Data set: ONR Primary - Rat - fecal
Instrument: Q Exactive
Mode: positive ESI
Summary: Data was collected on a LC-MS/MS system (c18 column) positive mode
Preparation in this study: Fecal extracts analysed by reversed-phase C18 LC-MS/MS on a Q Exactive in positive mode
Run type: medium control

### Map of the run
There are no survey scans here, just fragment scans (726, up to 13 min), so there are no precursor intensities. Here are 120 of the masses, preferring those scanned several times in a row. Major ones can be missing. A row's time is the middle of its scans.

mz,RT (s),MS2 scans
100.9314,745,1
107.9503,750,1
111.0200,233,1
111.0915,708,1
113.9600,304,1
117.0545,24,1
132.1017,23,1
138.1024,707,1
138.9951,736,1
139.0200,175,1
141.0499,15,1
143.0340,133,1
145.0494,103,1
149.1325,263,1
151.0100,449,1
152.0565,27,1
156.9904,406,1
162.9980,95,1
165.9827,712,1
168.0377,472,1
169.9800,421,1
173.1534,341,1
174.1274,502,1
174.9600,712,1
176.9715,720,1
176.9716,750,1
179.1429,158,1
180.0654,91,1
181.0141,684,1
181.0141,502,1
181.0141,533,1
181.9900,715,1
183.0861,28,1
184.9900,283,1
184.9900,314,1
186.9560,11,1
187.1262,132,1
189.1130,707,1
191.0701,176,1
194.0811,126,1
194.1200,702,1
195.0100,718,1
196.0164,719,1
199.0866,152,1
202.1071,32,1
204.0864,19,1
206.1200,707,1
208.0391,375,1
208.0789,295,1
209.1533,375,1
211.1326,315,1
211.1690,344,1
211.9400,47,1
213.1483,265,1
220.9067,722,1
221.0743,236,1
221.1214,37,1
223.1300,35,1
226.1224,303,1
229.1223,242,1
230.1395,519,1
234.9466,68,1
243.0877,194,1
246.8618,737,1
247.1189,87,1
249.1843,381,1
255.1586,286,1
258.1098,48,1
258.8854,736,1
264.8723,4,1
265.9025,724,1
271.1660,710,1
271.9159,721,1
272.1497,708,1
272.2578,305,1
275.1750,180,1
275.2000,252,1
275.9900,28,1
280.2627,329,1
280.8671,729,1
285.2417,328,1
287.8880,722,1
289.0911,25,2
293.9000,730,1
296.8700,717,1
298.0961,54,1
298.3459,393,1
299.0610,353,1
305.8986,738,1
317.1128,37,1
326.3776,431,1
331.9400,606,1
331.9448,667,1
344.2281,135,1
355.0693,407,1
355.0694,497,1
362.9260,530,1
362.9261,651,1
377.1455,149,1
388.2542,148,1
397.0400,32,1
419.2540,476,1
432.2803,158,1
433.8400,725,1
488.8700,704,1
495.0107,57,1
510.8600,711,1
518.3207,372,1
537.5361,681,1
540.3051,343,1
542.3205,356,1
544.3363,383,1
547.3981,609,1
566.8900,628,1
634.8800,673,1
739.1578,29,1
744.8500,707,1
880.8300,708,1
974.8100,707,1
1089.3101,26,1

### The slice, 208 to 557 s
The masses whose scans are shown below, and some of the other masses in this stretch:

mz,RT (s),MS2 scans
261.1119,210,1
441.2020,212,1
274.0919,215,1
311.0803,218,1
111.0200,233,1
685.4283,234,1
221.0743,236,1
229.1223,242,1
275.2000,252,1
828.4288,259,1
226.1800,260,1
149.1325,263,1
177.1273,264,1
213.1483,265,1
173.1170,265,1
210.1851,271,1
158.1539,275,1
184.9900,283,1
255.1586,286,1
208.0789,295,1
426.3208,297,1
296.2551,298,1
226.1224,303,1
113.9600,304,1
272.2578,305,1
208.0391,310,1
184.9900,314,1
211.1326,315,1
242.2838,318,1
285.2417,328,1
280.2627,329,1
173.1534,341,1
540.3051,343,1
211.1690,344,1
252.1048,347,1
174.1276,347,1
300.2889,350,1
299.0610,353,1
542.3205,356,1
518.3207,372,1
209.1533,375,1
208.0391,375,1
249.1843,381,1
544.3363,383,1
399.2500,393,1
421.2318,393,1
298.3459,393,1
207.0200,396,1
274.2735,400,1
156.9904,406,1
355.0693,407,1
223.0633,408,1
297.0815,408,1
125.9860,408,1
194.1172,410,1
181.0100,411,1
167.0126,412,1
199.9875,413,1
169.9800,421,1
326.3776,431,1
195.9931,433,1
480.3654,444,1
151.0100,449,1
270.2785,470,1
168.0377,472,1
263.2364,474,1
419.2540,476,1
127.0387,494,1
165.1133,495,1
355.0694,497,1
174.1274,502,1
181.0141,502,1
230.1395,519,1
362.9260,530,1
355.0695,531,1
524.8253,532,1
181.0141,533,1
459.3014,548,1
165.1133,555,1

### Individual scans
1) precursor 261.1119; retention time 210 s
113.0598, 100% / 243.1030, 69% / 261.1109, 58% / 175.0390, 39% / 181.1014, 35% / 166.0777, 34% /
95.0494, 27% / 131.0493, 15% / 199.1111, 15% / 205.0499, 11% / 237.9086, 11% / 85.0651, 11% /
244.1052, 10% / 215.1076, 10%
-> Likely formula C15H16O4 ([M+H]+, ion C15H17O4+). (p = 0.83).
Peaks: 261.1109 C15H17O4+ (precursor) | 215.1076 C14H15O2+ (loss of CH2O2) | 205.0499 C11H9O4+ (loss of C4H8) | 199.1111 C14H15O+ (loss of CH2O3) | 181.1014 C14H13+ (loss of CH4O4) | 175.0390 C10H7O3+ (loss of C5H10O) | 166.0777 C13H10+• | 131.0493 C9H7O+ | 113.0598 C6H9O2+ | 95.0494 C6H7O+ | 85.0651 C5H9O+

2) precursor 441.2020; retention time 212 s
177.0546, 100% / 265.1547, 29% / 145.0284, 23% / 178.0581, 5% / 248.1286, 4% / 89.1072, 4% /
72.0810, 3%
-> Formula C24H28N2O6, ion [M+H]+. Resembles Diferuloyl putrescine (COc1cc(C=CC(=O)NCCCCNC(=O)C=Cc2ccc(O)c(OC)c2)ccc1O) but not peak for peak; possibly an isomer.
Peaks: 265.1547 C14H21N2O3+ | 248.1286 C14H18NO3+ | 177.0546 C10H9O3+ | 145.0284 C9H5O2+

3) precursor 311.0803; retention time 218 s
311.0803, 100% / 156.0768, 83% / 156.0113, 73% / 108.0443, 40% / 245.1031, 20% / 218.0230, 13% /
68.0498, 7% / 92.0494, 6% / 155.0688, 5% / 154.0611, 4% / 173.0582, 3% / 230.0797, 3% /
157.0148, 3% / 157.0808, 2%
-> [M+H]+, C12H14N4O4S, COc1cc(NS(=O)(=O)c2ccc(N)cc2)nc(OC)n1, Sulfadimethoxine [level 2] The spectrum does not separate it from Sulfadoxine (COc1ncnc(NS(=O)(=O)c2ccc(N)cc2)c1OC).
Peaks: 311.0803 C12H15N4O4S+ (precursor) | 245.1031 C12H13N4O2+ (loss of H2O2S) | 218.0230 C6H8N3O4S+ (loss of C6H7N) | 156.0768 C6H10N3O2+ | 156.0113 C6H6NO2S+ | 154.0611 C6H8N3O2+ | 108.0443 C6H6NO+ | 92.0494 C6H6N+

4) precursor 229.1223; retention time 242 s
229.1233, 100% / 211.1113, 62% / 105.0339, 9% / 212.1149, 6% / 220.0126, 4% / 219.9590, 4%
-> Ion formula C15H17O2+; adduct and structure open. (p = 1.00).
Peaks: 229.1233 C15H17O2+ (precursor) | 211.1113 C15H15O+ (loss of H2O) | 105.0339 C7H5O+

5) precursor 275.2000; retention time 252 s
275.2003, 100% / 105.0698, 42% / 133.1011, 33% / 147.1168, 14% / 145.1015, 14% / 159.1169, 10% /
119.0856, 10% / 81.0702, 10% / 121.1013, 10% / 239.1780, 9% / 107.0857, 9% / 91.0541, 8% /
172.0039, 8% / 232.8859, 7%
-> Ion formula C18H27O2+; adduct and structure open. (p = 1.00).
Peaks: 275.2003 C18H27O2+ (precursor) | 159.1169 C12H15+ | 147.1168 C11H15+ | 145.1015 C11H13+ | 133.1011 C10H13+ | 121.1013 C9H13+ | 119.0856 C9H11+ | 107.0857 C8H11+ | 105.0698 C8H9+ | 91.0541 C7H7+ | 81.0702 C6H9+

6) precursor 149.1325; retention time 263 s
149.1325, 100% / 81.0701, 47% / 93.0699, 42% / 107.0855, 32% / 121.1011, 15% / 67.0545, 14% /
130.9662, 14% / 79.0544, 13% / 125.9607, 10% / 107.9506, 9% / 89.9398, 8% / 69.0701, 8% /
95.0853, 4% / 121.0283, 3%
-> Ion formula C11H17+; adduct and structure open. (p = 1.00).
Peaks: 149.1325 C11H17+ (precursor) | 121.1011 C9H13+ (loss of C2H4) | 107.0855 C8H11+ (loss of C3H6) | 95.0853 C7H11+ (loss of C4H6) | 93.0699 C7H9+ (loss of C4H8) | 81.0701 C6H9+ (loss of C5H8) | 79.0544 C6H7+ (loss of C5H10) | 69.0701 C5H9+ (loss of C6H8) | 67.0545 C5H7+ (loss of C6H10)

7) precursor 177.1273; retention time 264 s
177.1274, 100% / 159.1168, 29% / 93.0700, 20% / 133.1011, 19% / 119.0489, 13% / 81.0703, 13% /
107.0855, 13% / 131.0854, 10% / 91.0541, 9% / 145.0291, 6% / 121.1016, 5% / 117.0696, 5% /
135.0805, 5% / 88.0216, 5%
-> Ion formula C12H17O+; adduct and structure open. (p = 1.00).
Peaks: 177.1274 C12H17O+ (precursor) | 159.1168 C12H15+ (loss of H2O) | 135.0805 C9H11O+ (loss of C3H6) | 133.1011 C10H13+ (loss of C2H4O) | 131.0854 C10H11+ (loss of C2H6O) | 121.1016 C9H13+ (loss of C3H4O) | 119.0489 C8H7O+ (loss of C4H10) | 117.0696 C9H9+ (loss of C3H8O) | 107.0855 C8H11+ (loss of C4H6O) | 93.0700 C7H9+ (loss of C5H8O) | 91.0541 C7H7+ (loss of C5H10O) | 81.0703 C6H9+ (loss of C6H8O)

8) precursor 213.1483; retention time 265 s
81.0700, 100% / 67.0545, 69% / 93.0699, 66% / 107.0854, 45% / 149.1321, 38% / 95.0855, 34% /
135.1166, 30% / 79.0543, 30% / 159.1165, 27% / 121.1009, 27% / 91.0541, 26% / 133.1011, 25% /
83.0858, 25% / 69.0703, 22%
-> Ion formula C12H21O3+; adduct and structure open. (p = 1.00).
Peaks: 159.1165 C12H15+ (loss of 3 H2O) | 149.1321 C11H17+ (loss of CH2O2 + H2O) | 135.1166 C10H15+ (loss of C2H6O3) | 133.1011 C10H13+ | 121.1009 C9H13+ (loss of C3H8O3) | 107.0854 C8H11+ | 95.0855 C7H11+ | 93.0699 C7H9+ | 91.0541 C7H7+ | 83.0858 C6H11+ | 81.0700 C6H9+ | 79.0543 C6H7+ | 69.0703 C5H9+ | 67.0545 C5H7+

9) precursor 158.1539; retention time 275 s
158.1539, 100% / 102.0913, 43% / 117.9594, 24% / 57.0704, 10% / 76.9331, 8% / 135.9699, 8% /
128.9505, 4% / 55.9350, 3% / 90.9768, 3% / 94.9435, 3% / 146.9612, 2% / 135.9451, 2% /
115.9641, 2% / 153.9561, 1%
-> Likely formula C9H19NO ([M+H]+, ion C9H20NO+). (p = 0.93).
Peaks: 158.1539 C9H20NO+ (precursor) | 102.0913 C5H12NO+ (loss of C4H8) | 57.0704 C4H9+

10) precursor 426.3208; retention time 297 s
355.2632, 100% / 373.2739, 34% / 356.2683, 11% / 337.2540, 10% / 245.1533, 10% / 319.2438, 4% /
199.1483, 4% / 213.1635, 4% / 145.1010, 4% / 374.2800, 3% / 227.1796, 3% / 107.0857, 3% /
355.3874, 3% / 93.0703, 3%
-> cholic acid, C24H40O5, [M+NH4]+, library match (level 2). SMILES CC(CCC(=O)O)C1CCC2C3C(O)CC4CC(O)CCC4(C)C3CC(O)C12C.
Peaks: 373.2739 C24H37O3+ (loss of 2 H2O + NH3) | 355.2632 C24H35O2+ | 227.1796 C17H23+ | 213.1635 C16H21+ | 199.1483 C15H19+ | 145.1010 C11H13+ | 107.0857 C8H11+ | 93.0703 C7H9+

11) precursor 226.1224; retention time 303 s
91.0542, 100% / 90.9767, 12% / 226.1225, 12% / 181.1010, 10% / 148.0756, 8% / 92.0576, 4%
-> Ion formula C15H16NO+; adduct and structure open. (p = 1.00).
Peaks: 226.1225 C15H16NO+ (precursor) | 181.1010 C14H13+ (loss of CH3NO) | 148.0756 C9H10NO+ (loss of C6H6) | 91.0542 C7H7+

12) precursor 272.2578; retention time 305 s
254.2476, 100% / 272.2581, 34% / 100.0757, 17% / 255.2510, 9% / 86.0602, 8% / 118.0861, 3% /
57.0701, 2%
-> Likely formula C16H33NO2 ([M+H]+, ion C16H34NO2+). (p = 0.81).
Structure candidates for C16H33NO2 [M+H]+, most likely first: 0.11 CCCCCCCCCCCCN1CCOC(O)C1 (in silico) | 0.89 none of these
Peaks: 272.2581 C16H34NO2+ (precursor) | 254.2476 C16H32NO+ (loss of H2O) | 100.0757 C5H10NO+ | 86.0602 C4H8NO+

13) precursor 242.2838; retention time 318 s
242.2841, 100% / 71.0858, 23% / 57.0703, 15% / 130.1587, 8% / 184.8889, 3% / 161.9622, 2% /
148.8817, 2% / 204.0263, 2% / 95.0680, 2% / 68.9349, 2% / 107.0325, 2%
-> Ion formula C16H36N+; adduct and structure open. (p = 1.00).
Peaks: 242.2841 C16H36N+ (precursor) | 130.1587 C8H20N+ | 71.0858 C5H11+ | 57.0703 C4H9+

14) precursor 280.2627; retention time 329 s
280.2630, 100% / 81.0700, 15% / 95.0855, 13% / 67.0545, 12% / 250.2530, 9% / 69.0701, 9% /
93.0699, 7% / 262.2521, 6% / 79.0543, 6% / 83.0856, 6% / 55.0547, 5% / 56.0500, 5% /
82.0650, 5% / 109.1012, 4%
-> Ion formula C18H34NO+; adduct and structure open. (p = 0.99).
Peaks: 280.2630 C18H34NO+ (precursor) | 262.2521 C18H32N+ (loss of H2O) | 250.2530 C17H32N+ (loss of CH2O) | 109.1012 C8H13+ | 95.0855 C7H11+ | 93.0699 C7H9+ | 83.0856 C6H11+ | 82.0650 C5H8N+ | 81.0700 C6H9+ | 79.0543 C6H7+ | 69.0701 C5H9+ | 67.0545 C5H7+ | 56.0500 C3H6N+ | 55.0547 C4H7+

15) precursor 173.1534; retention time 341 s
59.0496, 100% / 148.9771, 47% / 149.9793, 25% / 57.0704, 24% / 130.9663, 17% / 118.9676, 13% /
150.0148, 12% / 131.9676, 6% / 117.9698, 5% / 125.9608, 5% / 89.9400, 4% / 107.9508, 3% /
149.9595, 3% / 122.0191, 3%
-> Likely formula C10H20O2 ([M+H]+, ion C10H21O2+). (p = 0.97).
Structure candidates for C10H20O2 [M+H]+, most likely first: 0.59 Heptanal propyleneglycol acetal, CCCCCCC1OCC(C)O1 | 0.04 2,4-dimethyl-2-pentyl-1,3-dioxolane, CCCCCC1(C)OCC(C)O1 | 0.37 none of these
Peaks: 59.0496 C3H7O+ | 57.0704 C4H9+

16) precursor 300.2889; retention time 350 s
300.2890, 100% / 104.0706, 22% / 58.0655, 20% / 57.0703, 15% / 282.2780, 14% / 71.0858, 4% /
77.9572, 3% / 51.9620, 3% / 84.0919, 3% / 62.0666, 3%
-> Ion formula C18H38NO2+; adduct and structure open. (p = 1.00).
Structure candidates, most likely first: 0.06 laurcetium, CCCCCCCCCCCC[N+](C)(C)CC(=O)OCC as [M]+ | 0.04 carboxymethyl-dimethyl-tetradecylazanium, CCCCCCCCCCCCCC[N+](C)(C)CC(=O)O as [M+H]+ | 0.90 none of these
Peaks: 300.2890 C18H38NO2+ (precursor) | 104.0706 C4H10NO2+ | 71.0858 C5H11+ | 58.0655 C3H8N+ | 57.0703 C4H9+

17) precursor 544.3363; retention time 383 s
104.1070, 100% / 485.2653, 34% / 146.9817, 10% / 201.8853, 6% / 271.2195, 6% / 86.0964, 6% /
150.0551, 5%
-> Likely formula C26H52NO7P ([M+Na]+, ion C26H52NNaO7P+). (p = 0.97).
Peaks: 485.2653 C23H43NaO7P+ (loss of C3H9N) | 150.0551 C8H8NO2+ | 146.9817 C2H5NaO4P+ | 104.1070 C5H14NO+ | 86.0964 C5H12N+

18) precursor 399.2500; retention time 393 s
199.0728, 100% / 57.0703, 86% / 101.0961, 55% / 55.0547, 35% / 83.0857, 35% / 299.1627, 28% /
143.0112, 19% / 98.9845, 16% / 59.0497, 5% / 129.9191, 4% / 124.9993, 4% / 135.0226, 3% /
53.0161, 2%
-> [M+H]+ of C18H39O7P: Tri(butoxyethyl)phosphate, CCCCOCCOP(=O)(OCCOCCCC)OCCOCCCC. (p = 0.97). Likely class: Organic phosphoric acids and derivatives.
Structure candidates for C18H39O7P [M+H]+, most likely first: 0.97 Tri(butoxyethyl)phosphate, CCCCOCCOP(=O)(OCCOCCCC)OCCOCCCC | 0.03 none of these
Peaks: 299.1627 C12H28O6P+ (*OP(=O)(OCCOCCCC)OCCOCCCC) | 199.0728 C6H16O5P+ | 143.0112 C2H8O5P+ | 101.0961 C6H13O+ (*CCOCCCC) | 98.9845 H4O4P+ | 83.0857 C6H11+ | 59.0497 C3H7O+ | 57.0703 C4H9+ (*CCCC) | 55.0547 C4H7+

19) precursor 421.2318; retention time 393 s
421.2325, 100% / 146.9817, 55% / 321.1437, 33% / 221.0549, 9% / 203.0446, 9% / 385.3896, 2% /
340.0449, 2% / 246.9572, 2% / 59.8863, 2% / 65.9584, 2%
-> Comes out with scan 18, and the two masses fit one molecule, C18H39O7P, as [M+H]+ there and [M+Na]+ here. So this ion is probably C18H39NaO7P+.
Structure candidates for C18H39O7P [M+Na]+, most likely first: 0.17 Tri(butoxyethyl)phosphate, CCCCOCCOP(=O)(OCCOCCCC)OCCOCCCC | 0.83 none of these
Peaks: 421.2325 C18H39NaO7P+ (precursor) | 321.1437 C12H27NaO6P+ | 221.0549 C6H15NaO5P+ | 203.0446 C6H13NaO4P+ | 146.9817 C2H5NaO4P+

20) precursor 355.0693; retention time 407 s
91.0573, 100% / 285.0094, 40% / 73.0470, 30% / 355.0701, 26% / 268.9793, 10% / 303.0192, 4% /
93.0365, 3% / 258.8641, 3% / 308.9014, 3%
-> Reads as siloxane background ion. (p = 0.95)

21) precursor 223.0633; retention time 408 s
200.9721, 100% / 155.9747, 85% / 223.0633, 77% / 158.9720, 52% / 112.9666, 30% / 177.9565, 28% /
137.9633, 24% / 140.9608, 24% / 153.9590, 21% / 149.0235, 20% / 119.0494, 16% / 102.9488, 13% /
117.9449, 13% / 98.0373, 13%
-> Reads as inorganic or metal-containing ion. (p = 0.80)

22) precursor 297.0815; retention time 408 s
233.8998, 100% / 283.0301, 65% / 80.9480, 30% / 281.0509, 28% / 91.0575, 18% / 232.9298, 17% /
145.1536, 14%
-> Reads as metal adduct ion. A better scan would help confirm this. (p = 0.71)

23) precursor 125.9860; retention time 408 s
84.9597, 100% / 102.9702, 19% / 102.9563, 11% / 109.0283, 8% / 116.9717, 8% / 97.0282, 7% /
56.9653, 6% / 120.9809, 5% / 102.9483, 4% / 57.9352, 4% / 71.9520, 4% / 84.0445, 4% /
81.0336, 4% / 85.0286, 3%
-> Probably not a sample metabolite as such: calcium adduct ion, CaC3H4NO2+. (p = 0.65)

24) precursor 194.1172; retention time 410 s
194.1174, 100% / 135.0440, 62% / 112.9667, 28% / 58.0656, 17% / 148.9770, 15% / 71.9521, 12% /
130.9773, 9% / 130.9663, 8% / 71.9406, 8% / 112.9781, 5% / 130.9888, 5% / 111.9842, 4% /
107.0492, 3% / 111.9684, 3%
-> Likely formula C11H16NO2 ([M]+, ion C11H16NO2+).

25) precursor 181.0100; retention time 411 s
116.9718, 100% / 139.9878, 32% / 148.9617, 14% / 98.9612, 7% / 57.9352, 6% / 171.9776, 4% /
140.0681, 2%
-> Reads as inorganic or metal-containing ion. (p = 0.80)

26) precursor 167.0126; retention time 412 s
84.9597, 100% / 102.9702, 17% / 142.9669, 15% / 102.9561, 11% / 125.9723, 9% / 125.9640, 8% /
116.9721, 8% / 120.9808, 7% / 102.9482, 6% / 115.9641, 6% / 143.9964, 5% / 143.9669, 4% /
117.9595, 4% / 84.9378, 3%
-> Reads as inorganic or metal-containing ion. (p = 0.80)

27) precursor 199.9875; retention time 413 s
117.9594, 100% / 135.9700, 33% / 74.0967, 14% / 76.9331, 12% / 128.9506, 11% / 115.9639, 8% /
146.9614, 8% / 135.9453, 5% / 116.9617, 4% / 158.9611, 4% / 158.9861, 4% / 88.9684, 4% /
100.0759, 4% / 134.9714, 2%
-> Reads as inorganic or metal-containing ion. (p = 0.80)

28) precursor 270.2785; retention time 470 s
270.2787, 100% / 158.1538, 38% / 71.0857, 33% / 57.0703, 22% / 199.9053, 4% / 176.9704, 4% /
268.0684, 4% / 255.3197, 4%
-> Likely formula C17H35NO ([M+H]+, ion C17H36NO+). (p = 0.97).
Structure candidates for C17H35NO [M+H]+, most likely first: 0.28 N,N-bis(2-ethylhexyl)formamide, CCCCC(CC)CN(C=O)CC(CC)CCCC | 0.06 N,N-dioctylformamide, CCCCCCCCN(C=O)CCCCCCCC | 0.04 N-octylnonanamide, CCCCCCCCNC(=O)CCCCCCCC | 0.62 none of these
Peaks: 270.2787 C17H36NO+ (precursor) | 158.1538 C9H20NO+ | 71.0857 C5H11+ | 57.0703 C4H9+

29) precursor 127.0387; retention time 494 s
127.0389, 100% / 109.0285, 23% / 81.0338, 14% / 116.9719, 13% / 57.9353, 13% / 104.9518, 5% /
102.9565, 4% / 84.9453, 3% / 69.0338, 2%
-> Ion formula C6H7O3+; adduct and structure open. (p = 0.99).
Peaks: 127.0389 C6H7O3+ (precursor) | 109.0285 C6H5O2+ (loss of H2O) | 81.0338 C5H5O+ (loss of CH2O2) | 69.0338 C4H5O+ (loss of C2H2O2)

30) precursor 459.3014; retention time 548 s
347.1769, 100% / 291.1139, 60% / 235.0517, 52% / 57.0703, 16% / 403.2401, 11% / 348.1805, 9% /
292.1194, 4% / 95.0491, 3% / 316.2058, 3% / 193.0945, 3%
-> Likely formula C28H43O3P ([M+H]+, ion C28H44O3P+). (p = 0.91).
Structure candidates for C28H43O3P [M+H]+, most likely first: 0.49 bis(2,4-ditert-butylphenyl) hydrogen phosphite, CC(C)(C)c1ccc(OP(O)Oc2ccc(C(C)(C)C)cc2C(C)(C)C)c(C(C)(C)C)c1 | 0.03 bis(3,5-ditert-butylphenyl) hydrogen phosphite, CC(C)(C)c1cc(OP(O)Oc2cc(C(C)(C)C)cc(C(C)(C)C)c2)cc(C(C)(C)C)c1 | 0.03 bis(3,4-ditert-butylphenyl) hydrogen phosphite, CC(C)(C)c1ccc(OP(O)Oc2ccc(C(C)(C)C)c(C(C)(C)C)c2)cc1C(C)(C)C | 0.45 none of these
Peaks: 403.2401 C24H36O3P+ (loss of C4H8) | 347.1769 C20H28O3P+ | 291.1139 C16H20O3P+ | 235.0517 C12H12O3P+ | 57.0703 C4H9+

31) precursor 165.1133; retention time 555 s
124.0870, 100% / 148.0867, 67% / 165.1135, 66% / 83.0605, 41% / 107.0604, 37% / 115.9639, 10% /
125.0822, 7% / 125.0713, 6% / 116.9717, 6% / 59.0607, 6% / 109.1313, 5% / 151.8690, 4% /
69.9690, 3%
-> Ion formula C8H13N4+; adduct and structure open. (p = 1.00).
Peaks: 165.1135 C8H13N4+ (precursor) | 148.0867 C8H10N3+ (loss of NH3) | 125.0822 C5H9N4+ (loss of C3H4) | 124.0870 C6H10N3+ (loss of C2H3N) | 107.0604 C6H7N2+ (loss of C2H6N2) | 83.0605 C4H7N2+ (loss of C4H6N2) | 59.0607 C2H7N2+

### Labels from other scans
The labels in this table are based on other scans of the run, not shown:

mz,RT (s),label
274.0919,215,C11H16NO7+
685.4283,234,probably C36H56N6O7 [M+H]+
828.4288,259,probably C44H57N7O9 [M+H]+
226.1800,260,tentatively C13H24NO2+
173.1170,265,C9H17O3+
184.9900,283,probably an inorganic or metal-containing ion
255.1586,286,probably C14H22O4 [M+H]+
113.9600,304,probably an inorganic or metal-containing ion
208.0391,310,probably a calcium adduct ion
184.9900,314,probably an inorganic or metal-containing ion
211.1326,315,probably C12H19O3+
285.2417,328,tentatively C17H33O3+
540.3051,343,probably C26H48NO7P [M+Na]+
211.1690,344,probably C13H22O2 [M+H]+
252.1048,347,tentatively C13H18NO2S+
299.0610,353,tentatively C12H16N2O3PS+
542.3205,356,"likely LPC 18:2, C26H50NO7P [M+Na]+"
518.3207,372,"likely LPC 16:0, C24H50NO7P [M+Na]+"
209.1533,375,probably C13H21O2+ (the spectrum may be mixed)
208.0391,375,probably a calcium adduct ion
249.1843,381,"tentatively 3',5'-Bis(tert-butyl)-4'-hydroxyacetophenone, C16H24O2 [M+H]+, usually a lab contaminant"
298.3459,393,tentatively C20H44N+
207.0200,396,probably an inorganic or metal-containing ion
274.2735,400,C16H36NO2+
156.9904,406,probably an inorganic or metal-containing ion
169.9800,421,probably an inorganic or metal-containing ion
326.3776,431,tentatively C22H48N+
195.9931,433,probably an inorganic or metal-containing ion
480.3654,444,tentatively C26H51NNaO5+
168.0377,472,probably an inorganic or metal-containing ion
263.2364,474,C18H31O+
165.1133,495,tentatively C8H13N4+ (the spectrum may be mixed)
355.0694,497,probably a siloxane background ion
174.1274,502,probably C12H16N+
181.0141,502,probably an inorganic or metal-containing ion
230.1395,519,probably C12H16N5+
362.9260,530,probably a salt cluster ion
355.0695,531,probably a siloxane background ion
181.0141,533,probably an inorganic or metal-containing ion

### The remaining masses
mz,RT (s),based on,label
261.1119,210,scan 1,probably C15H16O4 [M+H]+
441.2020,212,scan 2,"tentatively Diferuloyl putrescine or an isomer, C24H28N2O6 [M+H]+"
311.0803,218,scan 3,"putatively Sulfadimethoxine or an isomer, C12H14N4O4S [M+H]+, often an added standard"
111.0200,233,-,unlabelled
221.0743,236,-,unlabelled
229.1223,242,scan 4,C15H17O2+
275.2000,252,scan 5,C18H27O2+
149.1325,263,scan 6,C11H17+
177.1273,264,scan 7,C12H17O+
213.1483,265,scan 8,C12H21O3+
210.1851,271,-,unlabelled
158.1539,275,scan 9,probably C9H19NO [M+H]+
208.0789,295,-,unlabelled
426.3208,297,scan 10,"putatively cholic acid, C24H40O5 [M+NH4]+"
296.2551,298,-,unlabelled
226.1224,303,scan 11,C15H16NO+
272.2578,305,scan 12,probably C16H33NO2 [M+H]+
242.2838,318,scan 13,C16H36N+
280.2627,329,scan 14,C18H34NO+
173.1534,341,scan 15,probably C10H20O2 [M+H]+
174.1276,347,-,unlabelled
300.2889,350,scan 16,C18H38NO2+
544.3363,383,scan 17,probably C26H52NO7P [M+Na]+
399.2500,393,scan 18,"Tri(butoxyethyl)phosphate, C18H39O7P [M+H]+, usually a lab contaminant"
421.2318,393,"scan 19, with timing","probably [M+Na]+ of the molecule that gives 399.2500 (Tri(butoxyethyl)phosphate), usually a lab contaminant"
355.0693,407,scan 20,probably a siloxane background ion
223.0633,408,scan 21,probably an inorganic or metal-containing ion
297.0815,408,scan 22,probably a metal adduct ion
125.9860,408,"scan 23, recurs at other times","probably a calcium adduct ion (perhaps background, or a peak's tail)"
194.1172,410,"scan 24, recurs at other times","probably C11H16NO2 [M]+ (perhaps background, or a peak's tail)"
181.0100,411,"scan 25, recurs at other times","probably an inorganic or metal-containing ion (perhaps background, or a peak's tail)"
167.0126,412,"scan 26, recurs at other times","probably an inorganic or metal-containing ion (perhaps background, or a peak's tail)"
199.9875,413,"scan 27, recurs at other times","probably an inorganic or metal-containing ion (perhaps background, or a peak's tail)"
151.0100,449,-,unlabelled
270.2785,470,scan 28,probably C17H35NO [M+H]+
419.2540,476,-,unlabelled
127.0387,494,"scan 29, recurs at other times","C6H7O3+ (perhaps background, or a peak's tail)"
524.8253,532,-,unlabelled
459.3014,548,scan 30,probably C28H43O3P [M+H]+
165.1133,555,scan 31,C8H13N4+

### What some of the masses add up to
- At 393 s, 2 masses probably come from one molecule, Tri(butoxyethyl)phosphate (C18H39O7P), usually a lab contaminant: 399.2500 [M+H]+ and 421.2318 [M+Na]+.